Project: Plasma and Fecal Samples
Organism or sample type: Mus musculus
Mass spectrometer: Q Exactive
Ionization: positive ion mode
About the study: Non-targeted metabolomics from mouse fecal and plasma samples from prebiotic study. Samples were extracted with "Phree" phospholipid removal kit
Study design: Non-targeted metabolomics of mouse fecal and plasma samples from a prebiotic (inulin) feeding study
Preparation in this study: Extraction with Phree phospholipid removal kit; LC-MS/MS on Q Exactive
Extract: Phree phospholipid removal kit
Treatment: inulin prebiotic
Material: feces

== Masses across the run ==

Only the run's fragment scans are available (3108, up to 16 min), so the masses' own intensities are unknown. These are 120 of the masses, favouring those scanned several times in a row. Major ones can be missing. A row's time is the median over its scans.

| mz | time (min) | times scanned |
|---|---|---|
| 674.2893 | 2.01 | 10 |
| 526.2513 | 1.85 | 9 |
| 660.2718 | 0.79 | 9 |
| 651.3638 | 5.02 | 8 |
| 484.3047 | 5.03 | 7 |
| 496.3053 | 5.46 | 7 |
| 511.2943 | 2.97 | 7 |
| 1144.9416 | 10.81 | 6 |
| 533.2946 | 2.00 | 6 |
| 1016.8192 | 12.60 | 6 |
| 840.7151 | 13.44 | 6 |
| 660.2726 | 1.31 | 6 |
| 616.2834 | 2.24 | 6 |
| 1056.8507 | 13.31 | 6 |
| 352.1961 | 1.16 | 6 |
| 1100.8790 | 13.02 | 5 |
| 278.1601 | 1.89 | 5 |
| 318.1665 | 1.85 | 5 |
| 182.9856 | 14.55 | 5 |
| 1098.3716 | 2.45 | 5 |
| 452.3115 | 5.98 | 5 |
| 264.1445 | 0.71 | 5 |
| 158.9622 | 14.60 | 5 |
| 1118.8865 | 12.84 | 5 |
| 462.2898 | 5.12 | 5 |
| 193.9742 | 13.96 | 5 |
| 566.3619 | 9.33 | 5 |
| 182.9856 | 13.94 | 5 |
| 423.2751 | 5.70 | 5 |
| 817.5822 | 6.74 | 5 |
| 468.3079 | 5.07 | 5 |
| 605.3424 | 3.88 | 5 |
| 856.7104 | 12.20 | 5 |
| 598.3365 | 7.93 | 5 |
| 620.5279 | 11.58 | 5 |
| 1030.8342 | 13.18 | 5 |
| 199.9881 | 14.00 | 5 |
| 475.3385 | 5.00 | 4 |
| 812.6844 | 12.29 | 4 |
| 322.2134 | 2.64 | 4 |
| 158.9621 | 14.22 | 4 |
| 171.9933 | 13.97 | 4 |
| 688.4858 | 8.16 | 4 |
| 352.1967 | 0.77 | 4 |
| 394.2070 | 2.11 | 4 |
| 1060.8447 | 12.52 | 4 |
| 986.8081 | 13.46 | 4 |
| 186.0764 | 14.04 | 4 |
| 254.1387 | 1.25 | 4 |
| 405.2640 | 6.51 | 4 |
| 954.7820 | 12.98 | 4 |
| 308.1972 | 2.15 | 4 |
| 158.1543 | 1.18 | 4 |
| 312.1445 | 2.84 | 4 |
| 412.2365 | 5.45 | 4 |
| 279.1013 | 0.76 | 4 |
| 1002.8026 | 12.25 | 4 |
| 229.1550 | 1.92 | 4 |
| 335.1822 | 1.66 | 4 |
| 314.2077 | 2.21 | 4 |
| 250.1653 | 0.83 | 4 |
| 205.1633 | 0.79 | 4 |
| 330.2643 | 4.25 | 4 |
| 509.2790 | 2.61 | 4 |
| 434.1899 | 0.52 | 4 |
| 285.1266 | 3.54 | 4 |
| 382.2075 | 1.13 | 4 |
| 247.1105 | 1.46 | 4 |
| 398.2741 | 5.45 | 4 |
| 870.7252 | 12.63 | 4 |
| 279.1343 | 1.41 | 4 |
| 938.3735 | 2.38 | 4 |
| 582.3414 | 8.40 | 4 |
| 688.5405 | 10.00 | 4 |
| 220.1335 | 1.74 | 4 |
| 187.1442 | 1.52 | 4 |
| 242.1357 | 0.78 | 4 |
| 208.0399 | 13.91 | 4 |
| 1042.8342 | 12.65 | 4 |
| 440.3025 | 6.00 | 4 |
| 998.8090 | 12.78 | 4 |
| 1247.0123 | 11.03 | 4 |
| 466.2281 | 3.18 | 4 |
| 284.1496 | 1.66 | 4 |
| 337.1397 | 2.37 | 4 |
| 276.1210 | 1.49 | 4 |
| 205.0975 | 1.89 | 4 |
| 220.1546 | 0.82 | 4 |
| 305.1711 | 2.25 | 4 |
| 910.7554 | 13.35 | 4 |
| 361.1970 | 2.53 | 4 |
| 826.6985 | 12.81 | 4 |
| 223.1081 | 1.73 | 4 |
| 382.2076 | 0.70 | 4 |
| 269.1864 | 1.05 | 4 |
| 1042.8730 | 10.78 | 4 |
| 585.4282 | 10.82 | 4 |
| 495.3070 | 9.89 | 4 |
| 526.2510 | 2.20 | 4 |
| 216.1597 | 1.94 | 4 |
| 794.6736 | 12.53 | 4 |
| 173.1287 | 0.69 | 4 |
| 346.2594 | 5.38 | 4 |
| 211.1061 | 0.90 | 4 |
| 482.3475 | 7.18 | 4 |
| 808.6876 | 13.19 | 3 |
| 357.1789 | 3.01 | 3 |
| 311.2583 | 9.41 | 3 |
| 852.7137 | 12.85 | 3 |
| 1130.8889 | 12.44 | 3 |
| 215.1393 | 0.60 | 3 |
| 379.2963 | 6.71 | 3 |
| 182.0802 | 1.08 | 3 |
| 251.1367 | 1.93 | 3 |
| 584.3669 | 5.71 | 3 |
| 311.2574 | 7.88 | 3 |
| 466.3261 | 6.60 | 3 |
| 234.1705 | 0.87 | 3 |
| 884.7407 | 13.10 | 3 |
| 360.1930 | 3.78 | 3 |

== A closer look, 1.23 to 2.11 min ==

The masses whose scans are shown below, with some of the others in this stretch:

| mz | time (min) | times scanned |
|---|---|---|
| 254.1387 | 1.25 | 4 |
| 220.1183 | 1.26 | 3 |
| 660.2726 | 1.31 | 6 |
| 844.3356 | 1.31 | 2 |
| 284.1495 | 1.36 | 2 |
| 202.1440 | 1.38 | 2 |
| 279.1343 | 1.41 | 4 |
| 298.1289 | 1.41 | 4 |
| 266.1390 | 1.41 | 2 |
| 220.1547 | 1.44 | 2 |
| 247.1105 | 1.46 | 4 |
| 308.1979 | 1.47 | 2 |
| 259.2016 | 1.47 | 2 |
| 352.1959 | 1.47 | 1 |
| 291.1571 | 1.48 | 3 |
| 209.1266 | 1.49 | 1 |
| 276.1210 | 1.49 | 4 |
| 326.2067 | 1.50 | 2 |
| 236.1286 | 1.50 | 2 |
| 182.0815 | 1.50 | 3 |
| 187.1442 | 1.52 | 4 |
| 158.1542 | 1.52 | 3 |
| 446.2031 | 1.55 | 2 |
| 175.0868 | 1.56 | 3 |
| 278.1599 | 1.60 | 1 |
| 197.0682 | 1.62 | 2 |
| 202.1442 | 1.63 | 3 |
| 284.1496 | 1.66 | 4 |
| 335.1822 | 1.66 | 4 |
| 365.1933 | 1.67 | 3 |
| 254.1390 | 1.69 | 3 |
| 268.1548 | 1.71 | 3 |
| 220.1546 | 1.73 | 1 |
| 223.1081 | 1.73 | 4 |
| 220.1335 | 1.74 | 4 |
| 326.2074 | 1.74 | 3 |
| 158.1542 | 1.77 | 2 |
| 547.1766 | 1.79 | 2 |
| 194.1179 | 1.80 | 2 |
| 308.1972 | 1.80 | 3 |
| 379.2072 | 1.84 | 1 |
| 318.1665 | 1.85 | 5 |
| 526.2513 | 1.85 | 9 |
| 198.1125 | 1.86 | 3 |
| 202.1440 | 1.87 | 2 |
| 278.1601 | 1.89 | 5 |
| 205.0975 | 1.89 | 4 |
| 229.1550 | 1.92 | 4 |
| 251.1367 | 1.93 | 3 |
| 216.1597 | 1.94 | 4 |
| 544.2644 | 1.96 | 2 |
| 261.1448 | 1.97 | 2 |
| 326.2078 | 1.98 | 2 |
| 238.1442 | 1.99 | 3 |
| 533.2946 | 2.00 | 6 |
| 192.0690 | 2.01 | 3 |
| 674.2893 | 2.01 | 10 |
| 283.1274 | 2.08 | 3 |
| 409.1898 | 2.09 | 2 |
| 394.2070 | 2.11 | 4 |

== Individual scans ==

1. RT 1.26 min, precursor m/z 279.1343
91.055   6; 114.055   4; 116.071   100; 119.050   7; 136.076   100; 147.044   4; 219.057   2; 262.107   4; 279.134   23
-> [M+H]+, C14H18N2O4, NC(Cc1ccc(O)cc1)C(=O)N1CCCC1C(=O)O, tyrosyl-proline [level 2] No standard was run, so an isomer is possible. (Organic acids and derivatives > Carboxylic acids and derivatives).
Peak formulas, by exact mass:
- 279.134 = C14H19N2O4+ (precursor)
- 262.107 = C14H16NO4+ (loss of NH3)
- 147.044 = C9H7O2+
- 136.076 = C8H10NO+ tyrosine immonium
- 119.050 = C8H7O+
- 116.071 = C5H10NO2+ from *N1CCCC1C(=O)O
- 114.055 = C5H8NO2+ from *N1CCCC1C(=O)O
- 91.055 = C7H7+ benzyl/tropylium

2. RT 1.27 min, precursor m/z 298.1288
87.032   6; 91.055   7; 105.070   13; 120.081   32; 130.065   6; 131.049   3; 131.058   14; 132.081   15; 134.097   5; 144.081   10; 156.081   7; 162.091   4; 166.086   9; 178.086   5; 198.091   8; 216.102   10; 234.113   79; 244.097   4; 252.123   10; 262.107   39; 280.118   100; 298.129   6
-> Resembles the [M+H]+ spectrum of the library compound (O=CC(NC(Cc1ccccc1)C(=O)O)C(O)C(O)C(O)CO, m/z 328.1391); the precursor differs by -CH2O. Likely C14H19NO6, observed as [M+H]+. The link is tentative.
Peak formulas, by exact mass:
- 298.129 = C14H20NO6+ (precursor)
- 280.118 = C14H18NO5+ (loss of H2O)
- 262.107 = C14H16NO4+ (loss of 2 H2O)
- 252.123 = C13H18NO4+ (loss of CH2O2)
- 244.097 = C14H14NO3+ (loss of 3 H2O)
- 234.113 = C13H16NO3+ (loss of CH2O2 + H2O)
- 216.102 = C13H14NO2+
- 198.091 = C13H12NO+
- 178.086 = C10H12NO2+
- 166.086 = C9H12NO2+
- 162.091 = C10H12NO+
- 156.081 = C11H10N+
- 144.081 = C10H10N+
- 132.081 = C9H10N+
- 131.049 = C9H7O+
- 130.065 = C9H8N+
- 120.081 = C8H10N+
- 105.070 = C8H9+
- 91.055 = C7H7+

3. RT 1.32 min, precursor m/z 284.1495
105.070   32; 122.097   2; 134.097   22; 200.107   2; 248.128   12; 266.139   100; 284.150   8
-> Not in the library, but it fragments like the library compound (OCC(O)C(O)C(O)C(CO)NCCc1ccccc1) offset by -2.0157 = -H2. So [M+H]+ of C14H21NO5. Probably two fewer hydrogens (one more ring or double bond); the site is not known.
Peak formulas, by exact mass:
- 284.150 = C14H22NO5+ (precursor)
- 266.139 = C14H20NO4+ (loss of H2O)
- 248.128 = C14H18NO3+ (loss of 2 H2O)
- 134.097 = C9H12N+
- 122.097 = C8H12N+
- 105.070 = C8H9+

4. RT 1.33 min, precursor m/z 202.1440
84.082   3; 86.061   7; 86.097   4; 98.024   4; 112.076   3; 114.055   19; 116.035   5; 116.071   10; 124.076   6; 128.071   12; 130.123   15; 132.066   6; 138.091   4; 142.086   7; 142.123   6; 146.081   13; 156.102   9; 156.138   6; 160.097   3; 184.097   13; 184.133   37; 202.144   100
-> Ion formula C10H20NO3+; adduct and structure open.
Peak formulas, by exact mass:
- 202.144 = C10H20NO3+ (precursor)
- 184.133 = C10H18NO2+ (loss of H2O)
- 160.097 = C7H14NO3+ (loss of C3H6)
- 156.138 = C9H18NO+ (loss of CH2O2)
- 156.102 = C8H14NO2+ (loss of C2H6O)
- 146.081 = C6H12NO3+ (loss of C4H8)
- 142.123 = C8H16NO+ (loss of C2H4O2)
- 142.086 = C7H12NO2+ (loss of C3H8O)
- 138.091 = C8H12NO+
- 132.066 = C5H10NO3+ (loss of C5H10)
- 130.123 = C7H16NO+ (loss of C3H4O2)
- 128.071 = C6H10NO2+ (loss of C4H10O)
- 124.076 = C7H10NO+
- 116.071 = C5H10NO2+ (loss of C5H10O)
- 116.035 = C4H6NO3+ (loss of C6H14)
- 114.055 = C5H8NO2+ (loss of C5H12O)
- 112.076 = C6H10NO+ (loss of C4H10O2)
- 98.024 = C4H4NO2+
- 86.097 = C5H12N+
- 86.061 = C4H8NO+
- 84.082 = C5H10N+

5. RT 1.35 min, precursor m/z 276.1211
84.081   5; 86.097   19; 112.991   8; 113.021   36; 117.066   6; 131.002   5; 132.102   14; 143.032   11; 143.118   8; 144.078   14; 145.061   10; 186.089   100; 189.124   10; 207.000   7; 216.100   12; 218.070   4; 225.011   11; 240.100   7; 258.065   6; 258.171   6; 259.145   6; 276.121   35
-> C13H19NNaO4+; most likely C13H19NO4 as [M+Na]+. No structure assigned. Likely class: Benzene and substituted derivatives.
Peak formulas, by exact mass:
- 276.121 = C13H19NNaO4+ (precursor)
- 216.100 = C11H15NNaO2+ (loss of C2H4O2)
- 186.089 = C10H13NNaO+ (loss of C3H6O3)
- 144.078 = C8H11NNa+
- 143.032 = C4H8NaO4+
- 132.102 = C6H14NO2+
- 113.021 = C3H6NaO3+
- 86.097 = C5H12N+
- 84.081 = C5H10N+

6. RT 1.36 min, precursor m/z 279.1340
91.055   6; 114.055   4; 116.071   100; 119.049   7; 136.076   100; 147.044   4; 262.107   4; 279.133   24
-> [M+H]+ of tyrosyl-proline (C14H18N2O4); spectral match. N1(C(=O)C(N)Cc2ccc(O)cc2)CCCC1C(=O)O Isomers are not excluded.
Peak formulas, by exact mass:
- 279.133 = C14H19N2O4+ (precursor)
- 262.107 = C14H16NO4+ (loss of NH3)
- 147.044 = C9H7O2+
- 136.076 = C8H10NO+ tyrosine immonium
- 119.049 = C8H7O+
- 116.071 = C5H10NO2+ from *N1CCCC1C(=O)O
- 114.055 = C5H8NO2+ from *N1CCCC1C(=O)O
- 91.055 = C7H7+ benzyl/tropylium

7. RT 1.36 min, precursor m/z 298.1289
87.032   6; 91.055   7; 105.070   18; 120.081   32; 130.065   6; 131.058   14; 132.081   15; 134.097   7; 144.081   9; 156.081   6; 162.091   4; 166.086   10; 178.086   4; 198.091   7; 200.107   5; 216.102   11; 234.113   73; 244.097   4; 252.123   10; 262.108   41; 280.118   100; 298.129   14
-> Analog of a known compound (O=CC(NC(Cc1ccccc1)C(=O)O)C(O)C(O)C(O)CO); mass difference -30.0106, -CH2O. Ion C14H20NO6+, neutral C14H19NO6. Treat the relationship as a lead only.
Peak formulas, by exact mass:
- 298.129 = C14H20NO6+ (precursor)
- 280.118 = C14H18NO5+ (loss of H2O)
- 262.108 = C14H16NO4+ (loss of 2 H2O)
- 252.123 = C13H18NO4+ (loss of CH2O2)
- 244.097 = C14H14NO3+ (loss of 3 H2O)
- 234.113 = C13H16NO3+ (loss of CH2O2 + H2O)
- 216.102 = C13H14NO2+
- 200.107 = C13H14NO+
- 198.091 = C13H12NO+
- 178.086 = C10H12NO2+
- 166.086 = C9H12NO2+
- 162.091 = C10H12NO+
- 156.081 = C11H10N+
- 144.081 = C10H10N+
- 132.081 = C9H10N+
- 130.065 = C9H8N+
- 120.081 = C8H10N+
- 105.070 = C8H9+
- 91.055 = C7H7+

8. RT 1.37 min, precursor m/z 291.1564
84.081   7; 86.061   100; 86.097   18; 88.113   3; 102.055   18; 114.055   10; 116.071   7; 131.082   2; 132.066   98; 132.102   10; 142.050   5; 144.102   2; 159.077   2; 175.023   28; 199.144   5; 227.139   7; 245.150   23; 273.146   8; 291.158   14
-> C12H23N2O6+; most likely C12H22N2O6 as [M+H]+. No structure assigned. Likely class: Carboxylic acids and derivatives.
Peak formulas, by exact mass:
- 291.158 = C12H23N2O6+ (precursor)
- 273.146 = C12H21N2O5+ (loss of H2O)
- 245.150 = C11H21N2O4+ (loss of CH2O2)
- 227.139 = C11H19N2O3+ (loss of CH2O2 + H2O)
- 199.144 = C10H19N2O2+ (loss of C2H4O4)
- 142.050 = C6H8NO3+
- 132.102 = C6H14NO2+
- 132.066 = C5H10NO3+
- 116.071 = C5H10NO2+
- 114.055 = C5H8NO2+
- 102.055 = C4H8NO2+
- 86.097 = C5H12N+
- 86.061 = C4H8NO+
- 84.081 = C5H10N+
Possible structures for C12H22N2O6 [M+H]+ (probability):
- 7% CCC(C)C(NC(=O)CNC(C(=O)O)C(C)O)C(=O)O (in silico)
- 6% CC(C)CC(NC(=O)CNC(C(=O)O)C(C)O)C(=O)O (in silico)
- 87% other

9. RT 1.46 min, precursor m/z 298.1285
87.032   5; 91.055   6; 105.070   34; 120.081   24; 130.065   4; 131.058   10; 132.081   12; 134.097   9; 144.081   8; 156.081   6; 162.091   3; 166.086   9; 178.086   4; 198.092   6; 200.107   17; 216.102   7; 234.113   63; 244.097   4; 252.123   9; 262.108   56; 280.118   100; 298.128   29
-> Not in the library, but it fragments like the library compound (O=CC(NC(Cc1ccccc1)C(=O)O)C(O)C(O)C(O)CO) offset by -30.0106 = -CH2O. That gives C14H19NO6 ([M+H]+). The link is tentative.
Peak formulas, by exact mass:
- 298.128 = C14H20NO6+ (precursor)
- 280.118 = C14H18NO5+ (loss of H2O)
- 262.108 = C14H16NO4+ (loss of 2 H2O)
- 252.123 = C13H18NO4+ (loss of CH2O2)
- 244.097 = C14H14NO3+ (loss of 3 H2O)
- 234.113 = C13H16NO3+ (loss of CH2O2 + H2O)
- 216.102 = C13H14NO2+
- 200.107 = C13H14NO+
- 198.092 = C13H12NO+
- 178.086 = C10H12NO2+
- 166.086 = C9H12NO2+
- 162.091 = C10H12NO+
- 156.081 = C11H10N+
- 144.081 = C10H10N+
- 132.081 = C9H10N+
- 130.065 = C9H8N+
- 120.081 = C8H10N+
- 105.070 = C8H9+
- 91.055 = C7H7+

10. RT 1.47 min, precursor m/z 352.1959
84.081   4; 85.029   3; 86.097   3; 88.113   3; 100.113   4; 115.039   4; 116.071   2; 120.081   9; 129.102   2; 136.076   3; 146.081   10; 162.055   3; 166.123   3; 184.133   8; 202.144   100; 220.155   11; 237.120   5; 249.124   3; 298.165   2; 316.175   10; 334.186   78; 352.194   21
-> C15H30NO8+; most likely C15H29NO8 as [M+H]+. No structure assigned.
Peak formulas, by exact mass:
- 352.194 = C15H30NO8+ (precursor)
- 334.186 = C15H28NO7+ (loss of H2O)
- 316.175 = C15H26NO6+ (loss of 2 H2O)
- 220.155 = C10H22NO4+
- 202.144 = C10H20NO3+
- 184.133 = C10H18NO2+
- 146.081 = C6H12NO3+
- 120.081 = C8H10N+

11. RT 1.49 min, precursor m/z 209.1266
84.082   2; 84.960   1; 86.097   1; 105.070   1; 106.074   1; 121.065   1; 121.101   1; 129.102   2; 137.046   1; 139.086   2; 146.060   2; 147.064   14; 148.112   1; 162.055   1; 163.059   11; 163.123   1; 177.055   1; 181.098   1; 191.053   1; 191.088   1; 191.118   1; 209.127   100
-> Ion formula C9H18N2NaO2+; adduct and structure open. This ion alone may not settle the call.

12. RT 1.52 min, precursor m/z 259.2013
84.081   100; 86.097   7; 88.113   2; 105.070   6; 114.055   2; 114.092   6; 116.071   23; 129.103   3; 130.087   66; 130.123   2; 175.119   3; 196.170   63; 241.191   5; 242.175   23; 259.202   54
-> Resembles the [M+H]+ spectrum of Lys-C8:0 (CCCCCCCC(=O)NC(CCCCN)C(=O)O, m/z 273.2173); the precursor differs by -CH2. That gives C13H26N2O3 ([M+H]+). Treat the relationship as a lead only.
Peak formulas, by exact mass:
- 259.202 = C13H27N2O3+ (precursor)
- 242.175 = C13H24NO3+ (loss of NH3)
- 241.191 = C13H25N2O2+ (loss of H2O)
- 196.170 = C12H22NO+ (loss of CH5NO2)
- 130.123 = C7H16NO+
- 130.087 = C6H12NO2+
- 129.103 = C6H13N2O+
- 116.071 = C5H10NO2+
- 114.055 = C5H8NO2+
- 86.097 = C5H12N+
- 84.081 = C5H10N+

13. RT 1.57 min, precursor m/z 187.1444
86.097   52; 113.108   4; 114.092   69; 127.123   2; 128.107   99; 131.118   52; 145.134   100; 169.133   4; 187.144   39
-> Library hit: N-(5-acetamidopentyl)acetamide; C9H18N2O2; [M+H]+; CC(=O)NCCCCCNC(C)=O. Regioisomers cannot be ruled out by MS2.
Peak formulas, by exact mass:
- 187.144 = C9H19N2O2+ (precursor)
- 169.133 = C9H17N2O+ (loss of H2O)
- 145.134 = C7H17N2O+ (loss of C2H2O)
- 131.118 = C6H15N2O+ (loss of C3H4O)
- 128.107 = C7H14NO+ from *CCCCCNC(C)=O
- 127.123 = C7H15N2+ (loss of C2H4O2)
- 114.092 = C6H12NO+ from *CCCCNC(C)=O
- 113.108 = C6H13N2+ (loss of C3H6O2)
- 86.097 = C5H12N+

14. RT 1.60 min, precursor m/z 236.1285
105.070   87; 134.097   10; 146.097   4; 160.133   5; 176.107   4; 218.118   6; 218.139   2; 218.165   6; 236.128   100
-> Ion formula C13H18NO3+; adduct and structure open.
Peak formulas, by exact mass:
- 236.128 = C13H18NO3+ (precursor)
- 218.118 = C13H16NO2+ (loss of H2O)
- 176.107 = C11H14NO+ (loss of C2H4O2)
- 146.097 = C10H12N+ (loss of C3H6O3)
- 134.097 = C9H12N+
- 105.070 = C8H9+

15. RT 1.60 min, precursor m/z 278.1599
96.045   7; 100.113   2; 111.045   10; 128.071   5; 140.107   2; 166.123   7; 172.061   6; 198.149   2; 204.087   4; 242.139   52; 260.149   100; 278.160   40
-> Best ion formula, uncertain: C12H24NO6+.
Peak formulas, by exact mass:
- 278.160 = C12H24NO6+ (precursor)
- 260.149 = C12H22NO5+ (loss of H2O)
- 242.139 = C12H20NO4+ (loss of 2 H2O)
- 204.087 = C8H14NO5+ (loss of C4H10O)
- 166.123 = C10H16NO+
- 128.071 = C6H10NO2+
- 111.045 = C6H7O2+
- 96.045 = C5H6NO+

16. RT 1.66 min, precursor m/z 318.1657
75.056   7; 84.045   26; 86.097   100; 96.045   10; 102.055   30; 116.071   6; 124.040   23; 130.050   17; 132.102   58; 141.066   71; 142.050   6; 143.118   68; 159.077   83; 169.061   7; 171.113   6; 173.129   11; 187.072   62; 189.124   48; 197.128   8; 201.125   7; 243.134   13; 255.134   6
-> C13H24N3O6+; most likely C13H23N3O6 as [M+H]+. No structure assigned.
Peak formulas, by exact mass:
- 255.134 = C12H19N2O4+ (loss of CH5NO2)
- 243.134 = C11H19N2O4+ (loss of C2H5NO2)
- 201.125 = C9H17N2O3+
- 197.128 = C10H17N2O2+
- 189.124 = C8H17N2O3+
- 187.072 = C7H11N2O4+
- 173.129 = C8H17N2O2+
- 171.113 = C8H15N2O2+
- 169.061 = C7H9N2O3+
- 159.077 = C6H11N2O3+
- 143.118 = C7H15N2O+
- 142.050 = C6H8NO3+
- 141.066 = C6H9N2O2+
- 132.102 = C6H14NO2+
- 130.050 = C5H8NO3+
- 124.040 = C6H6NO2+
- 116.071 = C5H10NO2+
- 102.055 = C4H8NO2+
- 96.045 = C5H6NO+
- 86.097 = C5H12N+
- 84.045 = C4H6NO+
- 75.056 = C2H7N2O+

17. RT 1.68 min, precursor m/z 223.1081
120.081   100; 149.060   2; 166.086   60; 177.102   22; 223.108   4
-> Neutral formula C11H14N2O3 ([M+H]+); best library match Glycyl-L-phenylalanine, SMILES N(C(=O)CN)C(Cc1ccccc1)C(=O)O. Class: Carboxylic acids and derivatives.
Peak formulas, by exact mass:
- 223.108 = C11H15N2O3+ (precursor)
- 177.102 = C10H13N2O+ (loss of CH2O2)
- 166.086 = C9H12NO2+ from *NC(Cc1ccccc1)C(=O)O
- 149.060 = C9H9O2+ from *C(Cc1ccccc1)C(=O)O
- 120.081 = C8H10N+ phenylalanine immonium

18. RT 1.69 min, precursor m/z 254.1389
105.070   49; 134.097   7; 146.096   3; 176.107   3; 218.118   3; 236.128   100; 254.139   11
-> Level 3: related to the [M+H]+ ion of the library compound, OCC(O)C(O)C(O)CNCCc1ccccc1, with -H2 (-2.0157 Da). That gives C13H19NO4 ([M+H]+). Reads as two fewer hydrogens (one more ring or double bond).
Peak formulas, by exact mass:
- 254.139 = C13H20NO4+ (precursor)
- 236.128 = C13H18NO3+ (loss of H2O)
- 218.118 = C13H16NO2+ (loss of 2 H2O)
- 146.096 = C10H12N+
- 134.097 = C9H12N+
- 105.070 = C8H9+

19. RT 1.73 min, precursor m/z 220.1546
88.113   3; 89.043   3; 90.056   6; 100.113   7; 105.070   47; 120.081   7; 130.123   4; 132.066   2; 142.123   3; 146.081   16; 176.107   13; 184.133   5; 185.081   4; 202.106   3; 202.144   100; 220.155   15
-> Ion formula C10H22NO4+; adduct and structure open.
Peak formulas, by exact mass:
- 220.155 = C10H22NO4+ (precursor)
- 202.144 = C10H20NO3+ (loss of H2O)
- 184.133 = C10H18NO2+ (loss of 2 H2O)
- 146.081 = C6H12NO3+ (loss of C4H10O)
- 120.081 = C8H10N+
- 105.070 = C8H9+
- 100.113 = C6H14N+
- 90.056 = C3H8NO2+

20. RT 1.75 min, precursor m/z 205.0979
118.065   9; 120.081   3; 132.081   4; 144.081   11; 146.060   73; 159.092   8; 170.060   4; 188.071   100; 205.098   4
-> Putatively Tryptophan (C11H12N2O2, [M+H]+): NC(Cc1c[nH]c2ccccc12)C(=O)O Alternative with the same formula: O=C(O)CNCc1c[nH]c2ccccc12. Belongs to Indoles and derivatives.
Peak formulas, by exact mass:
- 205.098 = C11H13N2O2+ (precursor)
- 188.071 = C11H10NO2+ (loss of NH3)
- 170.060 = C11H8NO+ (loss of H2O + NH3)
- 159.092 = C10H11N2+ (loss of CH2O2)
- 146.060 = C9H8NO+ (loss of C2H5NO)
- 144.081 = C10H10N+ (loss of CH3NO2)
- 132.081 = C9H10N+ (loss of C2H3NO2)
- 118.065 = C8H8N+ (loss of C3H5NO2)

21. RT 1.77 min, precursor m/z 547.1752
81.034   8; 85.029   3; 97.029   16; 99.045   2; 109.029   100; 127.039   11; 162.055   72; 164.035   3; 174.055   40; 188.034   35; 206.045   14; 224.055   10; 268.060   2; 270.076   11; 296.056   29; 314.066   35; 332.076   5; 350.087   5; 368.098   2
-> Formula candidates: C26H31N2O9S+, score 0.16. By mass alone: 127.039 C6H7O3+, 109.029 C6H5O2+, 97.029 C5H5O2+, 81.034 C5H5O+.

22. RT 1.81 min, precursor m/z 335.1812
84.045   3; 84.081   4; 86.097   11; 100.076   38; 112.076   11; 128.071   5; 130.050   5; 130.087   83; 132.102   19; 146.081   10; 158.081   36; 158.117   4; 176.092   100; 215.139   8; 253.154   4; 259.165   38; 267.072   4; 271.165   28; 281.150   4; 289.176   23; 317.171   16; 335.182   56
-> C14H27N2O7+; most likely C14H26N2O7 as [M+H]+. No structure assigned. Likely class: Carboxylic acids and derivatives.
Peak formulas, by exact mass:
- 335.182 = C14H27N2O7+ (precursor)
- 317.171 = C14H25N2O6+ (loss of H2O)
- 289.176 = C13H25N2O5+ (loss of CH2O2)
- 281.150 = C14H21N2O4+ (loss of 3 H2O)
- 271.165 = C13H23N2O4+ (loss of CH2O2 + H2O)
- 259.165 = C12H23N2O4+ (loss of C2H4O3)
- 215.139 = C10H19N2O3+
- 176.092 = C7H14NO4+
- 158.117 = C8H16NO2+
- 158.081 = C7H12NO3+
- 146.081 = C6H12NO3+
- 132.102 = C6H14NO2+
- 130.087 = C6H12NO2+
- 130.050 = C5H8NO3+
- 128.071 = C6H10NO2+
- 112.076 = C6H10NO+
- 100.076 = C5H10NO+
- 86.097 = C5H12N+

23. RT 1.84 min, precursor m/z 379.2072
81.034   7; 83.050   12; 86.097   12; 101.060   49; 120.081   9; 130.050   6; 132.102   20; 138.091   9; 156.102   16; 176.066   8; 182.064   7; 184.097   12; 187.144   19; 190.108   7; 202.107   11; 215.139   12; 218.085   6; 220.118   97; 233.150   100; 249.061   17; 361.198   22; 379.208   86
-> C16H31N2O8+; most likely C16H30N2O8 as [M+H]+. No structure assigned. Likely class: Carboxylic acids and derivatives.
Peak formulas, by exact mass:
- 379.208 = C16H31N2O8+ (precursor)
- 361.198 = C16H29N2O7+ (loss of H2O)
- 249.061 = C9H13O8+
- 233.150 = C10H21N2O4+
- 220.118 = C9H18NO5+
- 215.139 = C10H19N2O3+
- 202.107 = C9H16NO4+
- 190.108 = C8H16NO4+
- 187.144 = C9H19N2O2+
- 184.097 = C9H14NO3+
- 156.102 = C8H14NO2+
- 138.091 = C8H12NO+
- 132.102 = C6H14NO2+
- 130.050 = C5H8NO3+
- 120.081 = C8H10N+
- 101.060 = C5H9O2+
- 86.097 = C5H12N+
- 83.050 = C5H7O+
- 81.034 = C5H5O+

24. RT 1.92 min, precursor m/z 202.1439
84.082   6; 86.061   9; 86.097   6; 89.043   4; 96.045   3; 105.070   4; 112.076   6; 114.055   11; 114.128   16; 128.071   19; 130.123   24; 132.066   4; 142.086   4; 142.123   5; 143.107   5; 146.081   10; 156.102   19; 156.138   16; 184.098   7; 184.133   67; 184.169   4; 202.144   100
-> Ion formula C10H20NO3+; adduct and structure open.
Peak formulas, by exact mass:
- 202.144 = C10H20NO3+ (precursor)
- 184.133 = C10H18NO2+ (loss of H2O)
- 156.138 = C9H18NO+ (loss of CH2O2)
- 156.102 = C8H14NO2+ (loss of C2H6O)
- 146.081 = C6H12NO3+ (loss of C4H8)
- 143.107 = C8H15O2+ (loss of C2H5NO)
- 142.123 = C8H16NO+ (loss of C2H4O2)
- 142.086 = C7H12NO2+ (loss of C3H8O)
- 132.066 = C5H10NO3+ (loss of C5H10)
- 130.123 = C7H16NO+ (loss of C3H4O2)
- 128.071 = C6H10NO2+ (loss of C4H10O)
- 114.128 = C7H16N+ (loss of C3H4O3)
- 114.055 = C5H8NO2+ (loss of C5H12O)
- 112.076 = C6H10NO+ (loss of C4H10O2)
- 105.070 = C8H9+
- 96.045 = C5H6NO+
- 86.097 = C5H12N+
- 86.061 = C4H8NO+
- 84.082 = C5H10N+

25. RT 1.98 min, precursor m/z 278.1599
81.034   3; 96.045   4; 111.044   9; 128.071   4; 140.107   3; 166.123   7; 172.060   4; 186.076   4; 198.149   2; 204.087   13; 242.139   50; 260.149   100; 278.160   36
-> Best ion formula, uncertain: C12H24NO6+.
Peak formulas, by exact mass:
- 278.160 = C12H24NO6+ (precursor)
- 260.149 = C12H22NO5+ (loss of H2O)
- 242.139 = C12H20NO4+ (loss of 2 H2O)
- 204.087 = C8H14NO5+ (loss of C4H10O)
- 166.123 = C10H16NO+
- 111.044 = C6H7O2+
- 96.045 = C5H6NO+

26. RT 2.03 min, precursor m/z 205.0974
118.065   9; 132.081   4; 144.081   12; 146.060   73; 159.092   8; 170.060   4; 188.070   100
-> Level 2: Tryptophan | C11H12N2O2 | [M+H]+ | c1ccc2[nH]cc(CC(N)C(=O)O)c2c1 Could also be O=C(O)CNCc1c[nH]c2ccccc12.
Peak formulas, by exact mass:
- 188.070 = C11H10NO2+ (loss of NH3)
- 170.060 = C11H8NO+ (loss of H2O + NH3)
- 159.092 = C10H11N2+ (loss of CH2O2)
- 146.060 = C9H8NO+ (loss of C2H5NO)
- 144.081 = C10H10N+ (loss of CH3NO2)
- 132.081 = C9H10N+ (loss of C2H3NO2)
- 118.065 = C8H8N+ (loss of C3H5NO2)

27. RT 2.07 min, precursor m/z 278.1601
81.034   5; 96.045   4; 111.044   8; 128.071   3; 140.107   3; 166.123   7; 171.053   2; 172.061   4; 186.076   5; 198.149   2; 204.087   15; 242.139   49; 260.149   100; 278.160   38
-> Best ion formula, uncertain: C12H24NO6+.
Peak formulas, by exact mass:
- 278.160 = C12H24NO6+ (precursor)
- 260.149 = C12H22NO5+ (loss of H2O)
- 242.139 = C12H20NO4+ (loss of 2 H2O)
- 204.087 = C8H14NO5+ (loss of C4H10O)
- 166.123 = C10H16NO+
- 111.044 = C6H7O2+
- 81.034 = C5H5O+

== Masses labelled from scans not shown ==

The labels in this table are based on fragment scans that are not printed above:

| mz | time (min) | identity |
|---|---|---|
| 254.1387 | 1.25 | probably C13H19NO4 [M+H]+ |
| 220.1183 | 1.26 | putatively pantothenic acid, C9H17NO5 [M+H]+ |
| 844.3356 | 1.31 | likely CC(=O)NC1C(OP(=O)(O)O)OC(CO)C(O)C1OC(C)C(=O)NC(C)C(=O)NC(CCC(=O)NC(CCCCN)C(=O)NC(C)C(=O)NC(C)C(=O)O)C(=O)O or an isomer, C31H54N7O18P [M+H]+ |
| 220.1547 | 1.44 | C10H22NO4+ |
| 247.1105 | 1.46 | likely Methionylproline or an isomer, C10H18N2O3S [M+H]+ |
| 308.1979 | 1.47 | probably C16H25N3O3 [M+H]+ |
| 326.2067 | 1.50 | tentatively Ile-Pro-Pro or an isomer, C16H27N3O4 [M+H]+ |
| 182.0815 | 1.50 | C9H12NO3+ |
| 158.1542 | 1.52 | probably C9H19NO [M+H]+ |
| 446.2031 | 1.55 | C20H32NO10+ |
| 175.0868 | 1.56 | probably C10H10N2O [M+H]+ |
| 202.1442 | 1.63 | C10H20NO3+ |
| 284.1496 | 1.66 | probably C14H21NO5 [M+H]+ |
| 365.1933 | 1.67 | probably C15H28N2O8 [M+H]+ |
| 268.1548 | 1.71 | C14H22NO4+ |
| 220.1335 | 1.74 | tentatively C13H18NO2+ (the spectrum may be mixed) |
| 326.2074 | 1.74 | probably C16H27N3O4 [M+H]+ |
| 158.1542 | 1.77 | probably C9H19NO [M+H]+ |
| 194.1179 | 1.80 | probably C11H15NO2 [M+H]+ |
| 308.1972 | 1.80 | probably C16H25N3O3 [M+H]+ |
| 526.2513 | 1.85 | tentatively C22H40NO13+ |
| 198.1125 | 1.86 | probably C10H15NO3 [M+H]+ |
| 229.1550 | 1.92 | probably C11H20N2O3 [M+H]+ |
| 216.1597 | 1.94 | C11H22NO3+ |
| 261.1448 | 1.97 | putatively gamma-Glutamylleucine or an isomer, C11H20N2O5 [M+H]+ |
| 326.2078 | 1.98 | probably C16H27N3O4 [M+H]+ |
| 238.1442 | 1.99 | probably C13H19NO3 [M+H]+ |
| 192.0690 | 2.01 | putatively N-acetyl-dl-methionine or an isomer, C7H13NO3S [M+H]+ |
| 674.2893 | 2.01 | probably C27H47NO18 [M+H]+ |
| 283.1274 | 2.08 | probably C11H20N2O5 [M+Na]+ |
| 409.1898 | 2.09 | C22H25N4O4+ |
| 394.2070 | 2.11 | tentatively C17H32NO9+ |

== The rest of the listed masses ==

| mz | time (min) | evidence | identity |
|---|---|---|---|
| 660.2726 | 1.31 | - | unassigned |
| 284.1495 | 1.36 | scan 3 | probably C14H21NO5 [M+H]+ |
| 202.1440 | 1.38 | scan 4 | C10H20NO3+ |
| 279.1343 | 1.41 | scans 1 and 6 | putatively tyrosyl-proline, C14H18N2O4 [M+H]+ |
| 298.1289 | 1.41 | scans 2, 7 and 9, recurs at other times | probably C14H19NO6 [M+H]+ (perhaps background, or a peak's tail) |
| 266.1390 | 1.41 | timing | probably [M+H-H2O]+ of the molecule that gives 284.1495 (C14H21NO5) |
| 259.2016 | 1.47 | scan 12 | probably C13H26N2O3 [M+H]+ |
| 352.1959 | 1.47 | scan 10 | probably C15H29NO8 [M+H]+ |
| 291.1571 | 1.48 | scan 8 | probably C12H22N2O6 [M+H]+ |
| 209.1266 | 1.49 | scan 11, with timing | probably [M+Na]+ of the molecule that gives 187.1442 (putatively N-(5-acetamidopentyl)acetamide) |
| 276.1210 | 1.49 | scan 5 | probably C13H19NO4 [M+Na]+ |
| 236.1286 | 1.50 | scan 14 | C13H18NO3+ |
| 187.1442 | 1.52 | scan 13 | putatively N-(5-acetamidopentyl)acetamide, C9H18N2O2 [M+H]+ |
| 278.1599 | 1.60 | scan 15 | tentatively C12H24NO6+ |
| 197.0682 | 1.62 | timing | probably [M+Na]+ of the molecule that gives 175.0868 (C10H10N2O) |
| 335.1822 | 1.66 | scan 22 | probably C14H26N2O7 [M+H]+ |
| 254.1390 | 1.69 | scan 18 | probably C13H19NO4 [M+H]+ |
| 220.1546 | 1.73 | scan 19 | C10H22NO4+ |
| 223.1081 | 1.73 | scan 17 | putatively Glycyl-L-phenylalanine, C11H14N2O3 [M+H]+ |
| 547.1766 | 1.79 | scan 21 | unassigned |
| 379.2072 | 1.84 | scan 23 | probably C16H30N2O8 [M+H]+ |
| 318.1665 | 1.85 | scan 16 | probably C13H23N3O6 [M+H]+ |
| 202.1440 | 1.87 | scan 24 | C10H20NO3+ |
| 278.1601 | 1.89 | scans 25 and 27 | tentatively C12H24NO6+ |
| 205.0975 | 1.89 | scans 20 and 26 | putatively Tryptophan or an isomer, C11H12N2O2 [M+H]+ |
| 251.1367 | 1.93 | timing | probably [M+Na]+ of the molecule that gives 229.1550 (C11H20N2O3) |
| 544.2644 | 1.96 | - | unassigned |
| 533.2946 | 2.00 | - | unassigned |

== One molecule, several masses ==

- At 1.36 min, 2 masses probably come from one molecule, C14H21NO5: 284.1495 [M+H]+ and 266.1390 [M+H-H2O]+.
- At 1.52 min, 2 masses probably come from one molecule, putatively N-(5-acetamidopentyl)acetamide (C9H18N2O2): 187.1442 [M+H]+ and 209.1266 [M+Na]+.
- At 1.56 min, 2 masses probably come from one molecule, C10H10N2O: 175.0868 [M+H]+ and 197.0682 [M+Na]+.
- At 1.92 min, 2 masses probably come from one molecule, C11H20N2O3: 229.1550 [M+H]+ and 251.1367 [M+Na]+.